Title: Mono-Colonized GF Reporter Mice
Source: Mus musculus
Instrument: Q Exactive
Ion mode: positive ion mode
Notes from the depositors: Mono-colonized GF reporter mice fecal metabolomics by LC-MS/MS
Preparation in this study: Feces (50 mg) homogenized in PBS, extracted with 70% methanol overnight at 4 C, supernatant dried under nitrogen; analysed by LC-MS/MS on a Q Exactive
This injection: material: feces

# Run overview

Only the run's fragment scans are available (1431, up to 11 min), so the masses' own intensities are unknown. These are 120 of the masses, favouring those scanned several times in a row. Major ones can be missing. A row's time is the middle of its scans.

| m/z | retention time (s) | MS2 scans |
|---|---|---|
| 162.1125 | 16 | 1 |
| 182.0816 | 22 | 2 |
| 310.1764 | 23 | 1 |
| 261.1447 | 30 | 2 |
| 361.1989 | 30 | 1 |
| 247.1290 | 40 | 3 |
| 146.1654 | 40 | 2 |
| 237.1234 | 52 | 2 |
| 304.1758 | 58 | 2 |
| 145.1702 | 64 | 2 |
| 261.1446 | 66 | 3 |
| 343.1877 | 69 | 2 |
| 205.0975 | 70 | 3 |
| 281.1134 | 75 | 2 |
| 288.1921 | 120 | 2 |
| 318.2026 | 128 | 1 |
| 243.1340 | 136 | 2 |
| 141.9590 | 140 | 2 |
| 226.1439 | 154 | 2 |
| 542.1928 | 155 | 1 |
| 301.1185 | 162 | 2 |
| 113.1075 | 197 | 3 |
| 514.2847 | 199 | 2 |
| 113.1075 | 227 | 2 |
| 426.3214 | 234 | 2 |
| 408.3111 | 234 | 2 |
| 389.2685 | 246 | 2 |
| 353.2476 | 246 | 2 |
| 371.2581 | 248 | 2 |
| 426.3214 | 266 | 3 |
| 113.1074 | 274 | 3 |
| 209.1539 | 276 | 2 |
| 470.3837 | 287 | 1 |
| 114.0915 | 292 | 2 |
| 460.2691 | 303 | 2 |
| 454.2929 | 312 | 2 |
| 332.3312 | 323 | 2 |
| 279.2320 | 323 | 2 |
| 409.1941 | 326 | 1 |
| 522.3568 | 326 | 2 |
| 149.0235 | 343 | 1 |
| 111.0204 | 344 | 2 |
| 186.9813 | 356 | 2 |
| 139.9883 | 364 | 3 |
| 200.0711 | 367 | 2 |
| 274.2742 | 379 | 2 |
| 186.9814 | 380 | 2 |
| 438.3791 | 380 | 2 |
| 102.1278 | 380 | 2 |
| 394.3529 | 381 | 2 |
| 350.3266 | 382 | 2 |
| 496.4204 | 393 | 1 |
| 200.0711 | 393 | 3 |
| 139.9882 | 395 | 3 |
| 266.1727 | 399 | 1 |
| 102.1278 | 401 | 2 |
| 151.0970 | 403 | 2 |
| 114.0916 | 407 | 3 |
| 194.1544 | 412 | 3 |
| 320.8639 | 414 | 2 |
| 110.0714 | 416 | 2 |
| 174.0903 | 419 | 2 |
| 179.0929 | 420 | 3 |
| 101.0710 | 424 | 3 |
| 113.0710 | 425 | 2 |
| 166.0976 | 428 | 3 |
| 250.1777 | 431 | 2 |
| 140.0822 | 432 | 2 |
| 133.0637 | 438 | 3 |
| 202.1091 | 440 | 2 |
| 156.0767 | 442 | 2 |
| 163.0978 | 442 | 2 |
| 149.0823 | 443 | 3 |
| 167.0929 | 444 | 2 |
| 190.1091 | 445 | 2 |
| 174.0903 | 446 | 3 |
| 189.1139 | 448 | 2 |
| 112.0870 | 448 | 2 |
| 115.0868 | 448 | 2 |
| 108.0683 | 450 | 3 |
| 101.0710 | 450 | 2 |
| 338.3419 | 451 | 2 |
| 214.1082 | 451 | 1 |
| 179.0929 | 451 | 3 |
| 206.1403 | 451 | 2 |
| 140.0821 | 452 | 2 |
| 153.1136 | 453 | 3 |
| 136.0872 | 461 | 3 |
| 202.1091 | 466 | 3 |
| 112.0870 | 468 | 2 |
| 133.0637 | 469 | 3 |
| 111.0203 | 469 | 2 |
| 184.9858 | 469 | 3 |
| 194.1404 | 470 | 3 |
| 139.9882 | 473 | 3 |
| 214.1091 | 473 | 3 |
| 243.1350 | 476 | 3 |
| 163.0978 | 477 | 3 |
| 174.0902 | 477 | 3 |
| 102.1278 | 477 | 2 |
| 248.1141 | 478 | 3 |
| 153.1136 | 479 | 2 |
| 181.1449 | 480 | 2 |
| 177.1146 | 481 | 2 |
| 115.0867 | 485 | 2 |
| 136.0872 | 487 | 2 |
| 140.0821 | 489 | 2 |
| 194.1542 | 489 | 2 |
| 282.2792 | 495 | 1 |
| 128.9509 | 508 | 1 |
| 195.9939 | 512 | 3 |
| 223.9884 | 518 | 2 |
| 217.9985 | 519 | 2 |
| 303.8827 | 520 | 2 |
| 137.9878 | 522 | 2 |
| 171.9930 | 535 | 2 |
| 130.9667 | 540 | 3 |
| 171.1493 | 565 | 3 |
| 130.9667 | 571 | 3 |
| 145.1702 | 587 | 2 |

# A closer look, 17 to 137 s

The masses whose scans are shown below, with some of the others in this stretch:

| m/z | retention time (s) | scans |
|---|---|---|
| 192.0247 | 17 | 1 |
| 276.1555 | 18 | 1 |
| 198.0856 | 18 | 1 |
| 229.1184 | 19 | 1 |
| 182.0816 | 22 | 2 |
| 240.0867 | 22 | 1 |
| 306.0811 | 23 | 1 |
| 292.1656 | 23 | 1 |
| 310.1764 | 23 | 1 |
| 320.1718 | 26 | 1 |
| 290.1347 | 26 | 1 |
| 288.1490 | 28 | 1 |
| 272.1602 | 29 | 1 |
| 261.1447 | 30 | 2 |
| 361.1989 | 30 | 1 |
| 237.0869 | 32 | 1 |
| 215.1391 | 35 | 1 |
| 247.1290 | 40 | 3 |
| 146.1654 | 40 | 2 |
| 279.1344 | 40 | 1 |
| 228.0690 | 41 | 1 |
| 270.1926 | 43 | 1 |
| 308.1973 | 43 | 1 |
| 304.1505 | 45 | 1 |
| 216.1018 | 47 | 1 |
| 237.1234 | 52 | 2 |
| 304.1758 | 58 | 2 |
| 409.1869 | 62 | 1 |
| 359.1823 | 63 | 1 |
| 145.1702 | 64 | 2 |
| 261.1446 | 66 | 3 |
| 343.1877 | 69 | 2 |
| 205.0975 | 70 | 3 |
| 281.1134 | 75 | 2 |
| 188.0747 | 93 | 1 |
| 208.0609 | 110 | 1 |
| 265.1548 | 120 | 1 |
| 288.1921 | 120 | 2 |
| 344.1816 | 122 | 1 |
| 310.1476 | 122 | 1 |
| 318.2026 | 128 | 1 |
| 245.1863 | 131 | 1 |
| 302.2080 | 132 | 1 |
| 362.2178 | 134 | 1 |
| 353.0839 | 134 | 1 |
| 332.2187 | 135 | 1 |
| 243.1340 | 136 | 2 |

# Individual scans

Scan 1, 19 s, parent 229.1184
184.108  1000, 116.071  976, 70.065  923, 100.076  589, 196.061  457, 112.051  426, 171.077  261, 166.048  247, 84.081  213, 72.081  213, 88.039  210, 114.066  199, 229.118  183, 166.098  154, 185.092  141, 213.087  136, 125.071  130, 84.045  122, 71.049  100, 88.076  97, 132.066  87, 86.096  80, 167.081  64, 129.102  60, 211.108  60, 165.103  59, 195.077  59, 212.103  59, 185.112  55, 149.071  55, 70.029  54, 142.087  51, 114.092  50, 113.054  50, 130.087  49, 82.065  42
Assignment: Composition C10H17N2O4+; not identified further. (p = 1.00). Class: Carboxylic acids and derivatives.
Peak formulas, by exact mass: 70.029: C3H4NO+ | 70.065: C4H8N+ | 71.049: C4H7O+ | 72.081: C4H10N+ | 82.065: C5H8N+ | 84.045: C4H6NO+ | 84.081: C5H10N+ | 86.096: C5H12N+ | 88.039: C3H6NO2+ | 88.076: C4H10NO+ | 100.076: C5H10NO+ | 114.092: C6H12NO+ | 116.071: C5H10NO2+ | 125.071: C6H9N2O+ | 129.102: C6H13N2O+ | 130.087: C6H12NO2+ | 132.066: C5H10NO3+ | 142.087: C7H12NO2+ | 149.071: C8H9N2O+ | 165.103: C9H13N2O+ | 167.081: C8H11N2O2+ | 171.077: C7H11N2O3+ | 185.092: C8H13N2O3+ | 195.077: C9H11N2O3+ | 211.108: C10H15N2O3+ | 213.087: C9H13N2O4+ | 229.118: C10H17N2O4+ precursor

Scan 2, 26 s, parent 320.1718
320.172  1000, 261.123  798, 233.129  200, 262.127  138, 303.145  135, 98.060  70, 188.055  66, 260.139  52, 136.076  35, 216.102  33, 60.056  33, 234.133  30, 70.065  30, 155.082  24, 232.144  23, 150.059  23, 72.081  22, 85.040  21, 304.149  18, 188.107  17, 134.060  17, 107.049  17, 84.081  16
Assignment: [M+H]+ of C15H21N5O3; a weak lead is N=C(N)NCCCC1NC(=O)C(Cc2ccc(O)cc2)NC1=O or something close to it. (p = 0.66).
Peak formulas, by exact mass: 98.060: C5H8NO+ | 136.076: C8H10NO+ | 216.102: C13H14NO2+ | 233.129: C13H17N2O2+ | 260.139: C14H18N3O2+ | 261.123: C14H17N2O3+ | 303.145: C15H19N4O3+ | 320.172: C15H22N5O3+ precursor

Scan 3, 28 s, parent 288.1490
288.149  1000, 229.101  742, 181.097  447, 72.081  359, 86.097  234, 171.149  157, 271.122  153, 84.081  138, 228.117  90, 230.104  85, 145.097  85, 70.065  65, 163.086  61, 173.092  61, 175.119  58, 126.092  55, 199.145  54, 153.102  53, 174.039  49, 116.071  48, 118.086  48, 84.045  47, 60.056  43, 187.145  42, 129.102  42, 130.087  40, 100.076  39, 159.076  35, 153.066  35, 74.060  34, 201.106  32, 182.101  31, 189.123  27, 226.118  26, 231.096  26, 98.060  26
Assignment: C11H22N5O2S+; most likely C11H21N5O2S as [M+H]+. No structure assigned. (p = 0.87).
Ranked candidates for C11H21N5O2S [M+H]+: CSCCC1NC(=O)C(CCCNC(=N)N)NC1=O (in silico), p=0.19 | none of these, p=0.81
Peak formulas, by exact mass: 70.065: C4H8N+ | 72.081: C4H10N+ | 74.060: C3H8NO+ | 84.045: C4H6NO+ | 84.081: C5H10N+ | 86.097: C5H12N+ | 100.076: C5H10NO+ | 116.071: C5H10NO2+ | 118.086: C5H12NO2+ | 126.092: C7H12NO+ | 129.102: C6H13N2O+ | 130.087: C6H12NO2+ | 145.097: C6H13N2O2+ | 153.066: C7H9N2O2+ | 153.102: C8H13N2O+ | 163.086: C9H11N2O+ | 171.149: C9H19N2O+ | 175.119: C6H15N4O2+ | 181.097: C9H13N2O2+ | 187.145: C9H19N2O2+ | 199.145: C10H19N2O2+ | 201.106: C9H17N2OS+ | 228.117: C10H18N3OS+ | 229.101: C10H17N2O2S+ | 271.122: C11H19N4O2S+ | 288.149: C11H22N5O2S+ precursor

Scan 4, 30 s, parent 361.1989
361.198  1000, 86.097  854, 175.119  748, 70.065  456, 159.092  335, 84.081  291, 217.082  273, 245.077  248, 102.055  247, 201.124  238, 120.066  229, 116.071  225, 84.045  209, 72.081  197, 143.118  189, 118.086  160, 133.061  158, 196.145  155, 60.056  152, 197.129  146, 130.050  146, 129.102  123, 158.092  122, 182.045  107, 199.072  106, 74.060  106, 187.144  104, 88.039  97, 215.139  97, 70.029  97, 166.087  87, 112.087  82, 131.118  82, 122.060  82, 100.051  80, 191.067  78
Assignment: Small ions: 166.087 C9H12NO2+, 159.092 C10H11N2+, 158.092 C6H12N3O2+, 143.118 C7H15N2O+, 131.118 C6H15N2O+, 130.050 C5H8NO3+, 129.102 C6H13N2O+, 122.060 C7H8NO+, 120.066 C4H10NO3+, 118.086 C5H12NO2+, 116.071 C5H10NO2+, 112.087 C5H10N3+, 102.055 C4H8NO2+, 100.051 C3H6N3O+, 88.039 C3H6NO2+, 86.097 C5H12N+, 84.081 C5H10N+, 84.045 C4H6NO+, 74.060 C3H8NO+, 72.081 C4H10N+, 70.065 C4H8N+, 70.029 C3H4NO+. Commonly read as 159.092 (tryptophan immonium), 86.097 (leucine or isoleucine immonium), 84.081 (lysine or pipecolate immonium), though other structures fit. Ranked ion formulas (unconfirmed): C17H25N6O3+, score 0.24. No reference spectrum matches.

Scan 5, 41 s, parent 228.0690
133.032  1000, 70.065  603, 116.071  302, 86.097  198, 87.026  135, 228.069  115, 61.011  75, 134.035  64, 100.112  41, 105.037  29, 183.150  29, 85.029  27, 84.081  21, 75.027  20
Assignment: Best ion formula, uncertain: C10H14NO3S+. Another ion of the same compound would help confirm this. (p = 0.78).
Peak formulas, by exact mass: 61.011: C2H5S+ | 70.065: C4H8N+ | 87.026: C4H7S+ | 116.071: C5H10NO2+ | 133.032: C5H9O2S+ | 228.069: C10H14NO3S+ precursor

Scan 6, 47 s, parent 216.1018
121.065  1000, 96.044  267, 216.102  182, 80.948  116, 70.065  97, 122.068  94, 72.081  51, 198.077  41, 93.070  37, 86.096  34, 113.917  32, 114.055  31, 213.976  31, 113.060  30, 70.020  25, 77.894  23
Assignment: Composition C13H14NO2+; not identified further. (p = 1.00).
Peak formulas, by exact mass: 70.065: C4H8N+ | 96.044: C5H6NO+ | 121.065: C8H9O+ | 216.102: C13H14NO2+ precursor

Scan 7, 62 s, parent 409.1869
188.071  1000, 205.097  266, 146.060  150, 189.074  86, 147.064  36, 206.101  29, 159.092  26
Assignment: Composition C22H25N4O4+; not identified further. (p = 0.99). Class: Indoles and derivatives.
Peak formulas, by exact mass: 146.060: C9H8NO+ | 188.071: C11H10NO2+ | 205.097: C11H13N2O2+

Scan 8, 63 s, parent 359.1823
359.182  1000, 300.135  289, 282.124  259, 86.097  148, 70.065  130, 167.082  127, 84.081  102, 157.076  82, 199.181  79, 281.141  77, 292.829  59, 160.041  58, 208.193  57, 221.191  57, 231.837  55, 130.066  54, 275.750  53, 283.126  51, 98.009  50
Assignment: Small ions: 167.082 C8H11N2O2+, 157.076 C10H9N2+, 130.066 C9H8N+, 86.097 C5H12N+, 84.081 C5H10N+, 70.065 C4H8N+. Commonly read as 130.066 (indole methylene), 86.097 (leucine or isoleucine immonium), 84.081 (lysine or pipecolate immonium), though other structures fit. No formula scored well. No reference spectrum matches.

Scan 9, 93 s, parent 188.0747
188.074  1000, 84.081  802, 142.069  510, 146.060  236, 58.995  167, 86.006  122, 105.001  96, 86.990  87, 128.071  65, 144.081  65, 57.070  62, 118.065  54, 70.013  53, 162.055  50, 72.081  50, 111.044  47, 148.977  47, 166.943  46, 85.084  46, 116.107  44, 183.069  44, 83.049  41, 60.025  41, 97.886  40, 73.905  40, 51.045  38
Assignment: C8H14NO2S+; most likely C8H13NO2S as [M+H]+. No structure assigned. (p = 0.87). Class: Carboxylic acids and derivatives.
Peak formulas, by exact mass: 57.070: C4H9+ | 58.995: C2H3S+ | 72.081: C4H10N+ | 83.049: C5H7O+ | 84.081: C5H10N+ | 86.006: C3H4NS+ | 86.990: C3H3OS+ | 105.001: C3H5O2S+ | 111.044: C6H7O2+ | 116.107: C6H14NO+ | 118.065: C8H8N+ | 128.071: C6H10NO2+ | 142.069: C7H12NS+ | 188.074: C8H14NO2S+ precursor

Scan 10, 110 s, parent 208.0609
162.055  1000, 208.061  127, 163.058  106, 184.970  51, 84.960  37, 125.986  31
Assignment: C10H10NO4+; most likely C10H9NO4 as [M+H]+. No structure assigned. (p = 0.91).
Peak formulas, by exact mass: 162.055: C9H8NO2+ | 208.061: C10H10NO4+ precursor

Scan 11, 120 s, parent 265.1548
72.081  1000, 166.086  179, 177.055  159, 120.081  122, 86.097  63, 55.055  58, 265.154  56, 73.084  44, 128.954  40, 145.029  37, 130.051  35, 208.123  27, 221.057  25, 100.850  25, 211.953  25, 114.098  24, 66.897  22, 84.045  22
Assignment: Valylphenylalanine, C14H20N2O3, [M+H]+, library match (level 2). SMILES CC(C)C(N)C(=O)NC(Cc1ccccc1)C(=O)O. Compound class: Organic acids and derivatives / Carboxylic acids and derivatives.
Peak formulas, by exact mass: 55.055: C4H7+ | 72.081: C4H10N+ valine immonium | 86.097: C5H12N+ | 120.081: C8H10N+ phenylalanine immonium | 166.086: C9H12NO2+ | 265.154: C14H21N2O3+ precursor

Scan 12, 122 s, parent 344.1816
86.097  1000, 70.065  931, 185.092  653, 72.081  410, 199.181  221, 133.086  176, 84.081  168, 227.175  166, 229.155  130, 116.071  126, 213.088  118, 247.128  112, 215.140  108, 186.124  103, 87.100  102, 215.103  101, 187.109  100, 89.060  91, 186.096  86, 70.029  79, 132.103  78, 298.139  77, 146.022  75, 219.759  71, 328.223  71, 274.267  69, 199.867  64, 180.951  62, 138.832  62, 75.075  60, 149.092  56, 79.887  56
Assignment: C15H26N3O6+; most likely C15H25N3O6 as [M+H]+. No structure assigned. (p = 0.93).
Peak formulas, by exact mass: 70.029: C3H4NO+ | 70.065: C4H8N+ | 72.081: C4H10N+ | 84.081: C5H10N+ | 86.097: C5H12N+ | 89.060: C4H9O2+ | 116.071: C5H10NO2+ | 132.103: C6H14NO2+ | 133.086: C6H13O3+ | 149.092: C5H13N2O3+ | 185.092: C8H13N2O3+ | 186.124: C8H16N3O2+ | 187.109: C8H15N2O3+ | 199.181: C11H23N2O+ | 213.088: C9H13N2O4+ | 215.103: C9H15N2O4+ | 215.140: C10H19N2O3+ | 227.175: C12H23N2O2+ | 229.155: C11H21N2O3+ | 247.128: C10H19N2O5+

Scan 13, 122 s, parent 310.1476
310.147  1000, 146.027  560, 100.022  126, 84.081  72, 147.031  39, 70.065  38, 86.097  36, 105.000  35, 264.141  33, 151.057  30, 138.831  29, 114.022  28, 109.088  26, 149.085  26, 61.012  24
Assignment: Formula only (level 4): C16H23NO3S, [M+H]+.
Peak formulas, by exact mass: 70.065: C4H8N+ | 84.081: C5H10N+ | 86.097: C5H12N+ | 100.022: C4H6NS+ | 105.000: C3H5O2S+ | 146.027: C5H8NO2S+ | 310.147: C16H24NO3S+ precursor

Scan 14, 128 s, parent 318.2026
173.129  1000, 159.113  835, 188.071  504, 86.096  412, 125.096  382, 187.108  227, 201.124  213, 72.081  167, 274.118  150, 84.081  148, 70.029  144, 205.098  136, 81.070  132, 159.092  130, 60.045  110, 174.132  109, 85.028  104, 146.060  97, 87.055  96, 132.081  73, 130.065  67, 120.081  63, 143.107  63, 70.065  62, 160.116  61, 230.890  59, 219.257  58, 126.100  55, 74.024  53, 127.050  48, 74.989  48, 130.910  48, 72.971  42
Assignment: C14H28N3O5+; most likely C14H27N3O5 as [M+H]+. No structure assigned. (p = 0.99).
Ranked candidates for C14H27N3O5 [M+H]+: Ser-Val-Ile, CCC(C)C(NC(=O)C(NC(=O)C(N)CO)C(C)C)C(=O)O, p=0.10 | Ser-Leu-Val, CC(C)CC(NC(=O)C(N)CO)C(=O)NC(C(=O)O)C(C)C, p=0.06 | Ser-Val-Leu, CC(C)CC(NC(=O)C(NC(=O)C(N)CO)C(C)C)C(=O)O, p=0.06 | none of these, p=0.78
Peak formulas, by exact mass: 60.045: C2H6NO+ | 70.029: C3H4NO+ | 70.065: C4H8N+ | 72.081: C4H10N+ | 74.024: C2H4NO2+ | 81.070: C6H9+ | 84.081: C5H10N+ | 85.028: C4H5O2+ | 86.096: C5H12N+ | 87.055: C3H7N2O+ | 120.081: C8H10N+ | 125.096: C8H13O+ | 127.050: C5H7N2O2+ | 130.065: C9H8N+ | 132.081: C9H10N+ | 143.107: C8H15O2+ | 146.060: C9H8NO+ | 159.092: C10H11N2+ | 159.113: C7H15N2O2+ | 173.129: C8H17N2O2+ | 187.108: C8H15N2O3+ | 201.124: C9H17N2O3+ | 205.098: C11H13N2O2+

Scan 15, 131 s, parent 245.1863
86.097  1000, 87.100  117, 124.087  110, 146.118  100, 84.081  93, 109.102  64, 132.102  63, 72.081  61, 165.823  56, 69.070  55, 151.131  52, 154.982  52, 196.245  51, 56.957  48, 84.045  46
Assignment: Formula C12H24N2O3, ion [M+H]+. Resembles H-Leu-Ile-OH (CCC(C)C(NC(=O)C(N)CC(C)C)C(=O)O) but not peak for peak; possibly an isomer. (Organic acids and derivatives / Carboxylic acids and derivatives).
Peak formulas, by exact mass: 69.070: C5H9+ | 72.081: C4H10N+ | 84.081: C5H10N+ | 86.097: C5H12N+ | 132.102: C6H14NO2+ | 146.118: C7H16NO2+

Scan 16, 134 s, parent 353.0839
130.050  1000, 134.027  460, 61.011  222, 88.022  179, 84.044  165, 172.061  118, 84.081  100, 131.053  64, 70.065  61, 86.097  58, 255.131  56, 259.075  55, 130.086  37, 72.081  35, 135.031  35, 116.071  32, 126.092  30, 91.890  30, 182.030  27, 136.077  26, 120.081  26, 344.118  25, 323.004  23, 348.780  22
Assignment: C12H21N2O6S2+; most likely C12H20N2O6S2 as [M+H]+. No structure assigned. (p = 0.98). Class: Carboxylic acids and derivatives.
Ranked candidates for C12H20N2O6S2 [M+H]+: CSCSCC(NC(=O)CCC(NC(C)=O)C(=O)O)C(=O)O (in silico), p=0.17 | none of these, p=0.83
Peak formulas, by exact mass: 61.011: C2H5S+ | 70.065: C4H8N+ | 84.044: C4H6NO+ | 84.081: C5H10N+ | 86.097: C5H12N+ | 88.022: C3H6NS+ | 130.050: C5H8NO3+ | 134.027: C4H8NO2S+ | 172.061: C7H10NO4+ | 259.075: C10H15N2O4S+

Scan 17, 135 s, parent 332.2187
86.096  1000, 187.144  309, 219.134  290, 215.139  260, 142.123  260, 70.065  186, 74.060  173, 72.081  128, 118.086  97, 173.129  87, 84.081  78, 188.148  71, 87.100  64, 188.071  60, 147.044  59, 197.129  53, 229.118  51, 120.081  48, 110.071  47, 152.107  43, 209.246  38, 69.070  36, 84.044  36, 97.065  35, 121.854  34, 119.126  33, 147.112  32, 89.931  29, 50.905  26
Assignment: [M+H]+ of C15H29N3O5; a weak lead is Ile-Thr-Val, CCC(C)C(N)C(=O)NC(C(=O)NC(C(=O)O)C(C)C)C(C)O or something close to it. (p = 0.52). Class: Polypeptides.
Ranked candidates for C15H29N3O5 [M+H]+: Ile-Thr-Val, CCC(C)C(N)C(=O)NC(C(=O)NC(C(=O)O)C(C)C)C(C)O, p=0.41 | Leu-Thr-Val, CC(C)CC(N)C(=O)NC(C(=O)NC(C(=O)O)C(C)C)C(C)O, p=0.07 | none of these, p=0.52
Peak formulas, by exact mass: 70.065: C4H8N+ | 72.081: C4H10N+ | 74.060: C3H8NO+ | 84.081: C5H10N+ | 86.096: C5H12N+ | 110.071: C5H8N3+ | 118.086: C5H12NO2+ | 120.081: C8H10N+ | 142.123: C8H16NO+ | 147.044: C9H7O2+ | 152.107: C9H14NO+ | 173.129: C8H17N2O2+ | 187.144: C9H19N2O2+ | 197.129: C10H17N2O2+ | 215.139: C10H19N2O3+ | 219.134: C9H19N2O4+ | 229.118: C10H17N2O4+

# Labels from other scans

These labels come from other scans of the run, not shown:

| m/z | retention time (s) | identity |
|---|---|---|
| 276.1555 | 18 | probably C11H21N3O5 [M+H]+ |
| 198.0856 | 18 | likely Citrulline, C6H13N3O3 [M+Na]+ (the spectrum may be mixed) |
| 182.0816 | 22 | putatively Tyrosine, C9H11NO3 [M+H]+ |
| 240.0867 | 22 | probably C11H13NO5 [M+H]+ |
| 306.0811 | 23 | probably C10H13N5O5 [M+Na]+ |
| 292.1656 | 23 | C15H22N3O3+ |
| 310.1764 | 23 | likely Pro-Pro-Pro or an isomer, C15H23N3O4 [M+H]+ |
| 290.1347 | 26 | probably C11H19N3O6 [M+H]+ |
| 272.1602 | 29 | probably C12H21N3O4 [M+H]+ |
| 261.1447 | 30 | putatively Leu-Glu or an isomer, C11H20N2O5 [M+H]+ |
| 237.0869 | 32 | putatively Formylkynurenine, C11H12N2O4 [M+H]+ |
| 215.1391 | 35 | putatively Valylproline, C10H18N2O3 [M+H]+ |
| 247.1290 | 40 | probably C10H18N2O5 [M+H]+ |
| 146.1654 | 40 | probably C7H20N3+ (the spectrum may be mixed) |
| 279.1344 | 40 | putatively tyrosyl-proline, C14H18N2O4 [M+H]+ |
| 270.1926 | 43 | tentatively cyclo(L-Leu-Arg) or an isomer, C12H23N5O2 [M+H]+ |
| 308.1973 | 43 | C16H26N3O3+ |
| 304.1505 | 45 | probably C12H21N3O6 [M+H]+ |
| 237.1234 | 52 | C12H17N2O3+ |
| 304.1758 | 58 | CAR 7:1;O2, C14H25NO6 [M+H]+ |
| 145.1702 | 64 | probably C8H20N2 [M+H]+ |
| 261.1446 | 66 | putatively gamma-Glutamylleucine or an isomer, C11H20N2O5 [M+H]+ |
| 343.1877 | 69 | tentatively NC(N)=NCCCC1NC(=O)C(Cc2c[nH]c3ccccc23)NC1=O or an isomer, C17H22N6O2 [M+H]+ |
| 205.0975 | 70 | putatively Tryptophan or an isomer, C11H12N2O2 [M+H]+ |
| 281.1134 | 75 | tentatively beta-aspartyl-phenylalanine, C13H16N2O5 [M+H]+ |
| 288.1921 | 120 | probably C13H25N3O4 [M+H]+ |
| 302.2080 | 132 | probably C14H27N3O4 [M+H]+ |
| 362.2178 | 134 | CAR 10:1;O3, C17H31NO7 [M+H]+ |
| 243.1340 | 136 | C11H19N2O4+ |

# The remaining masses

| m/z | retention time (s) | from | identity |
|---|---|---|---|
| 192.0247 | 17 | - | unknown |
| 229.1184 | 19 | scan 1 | C10H17N2O4+ |
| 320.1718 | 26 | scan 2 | tentatively N=C(N)NCCCC1NC(=O)C(Cc2ccc(O)cc2)NC1=O or an isomer, C15H21N5O3 [M+H]+ |
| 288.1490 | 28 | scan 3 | probably C11H21N5O2S [M+H]+ |
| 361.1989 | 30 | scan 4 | unknown |
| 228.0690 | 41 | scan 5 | tentatively C10H14NO3S+ |
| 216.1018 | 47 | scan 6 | C13H14NO2+ |
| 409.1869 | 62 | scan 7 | C22H25N4O4+ |
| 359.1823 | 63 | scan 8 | unknown |
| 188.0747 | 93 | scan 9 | probably C8H13NO2S [M+H]+ |
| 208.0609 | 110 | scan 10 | probably C10H9NO4 [M+H]+ |
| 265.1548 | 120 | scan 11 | putatively Valylphenylalanine, C14H20N2O3 [M+H]+ |
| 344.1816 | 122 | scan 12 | probably C15H25N3O6 [M+H]+ |
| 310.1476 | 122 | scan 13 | probably C16H23NO3S [M+H]+ |
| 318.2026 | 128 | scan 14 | probably C14H27N3O5 [M+H]+ |
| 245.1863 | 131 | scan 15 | tentatively H-Leu-Ile-OH or an isomer, C12H24N2O3 [M+H]+ |
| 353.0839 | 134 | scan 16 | probably C12H20N2O6S2 [M+H]+ |
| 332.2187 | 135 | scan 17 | tentatively Ile-Thr-Val or an isomer, C15H29N3O5 [M+H]+ |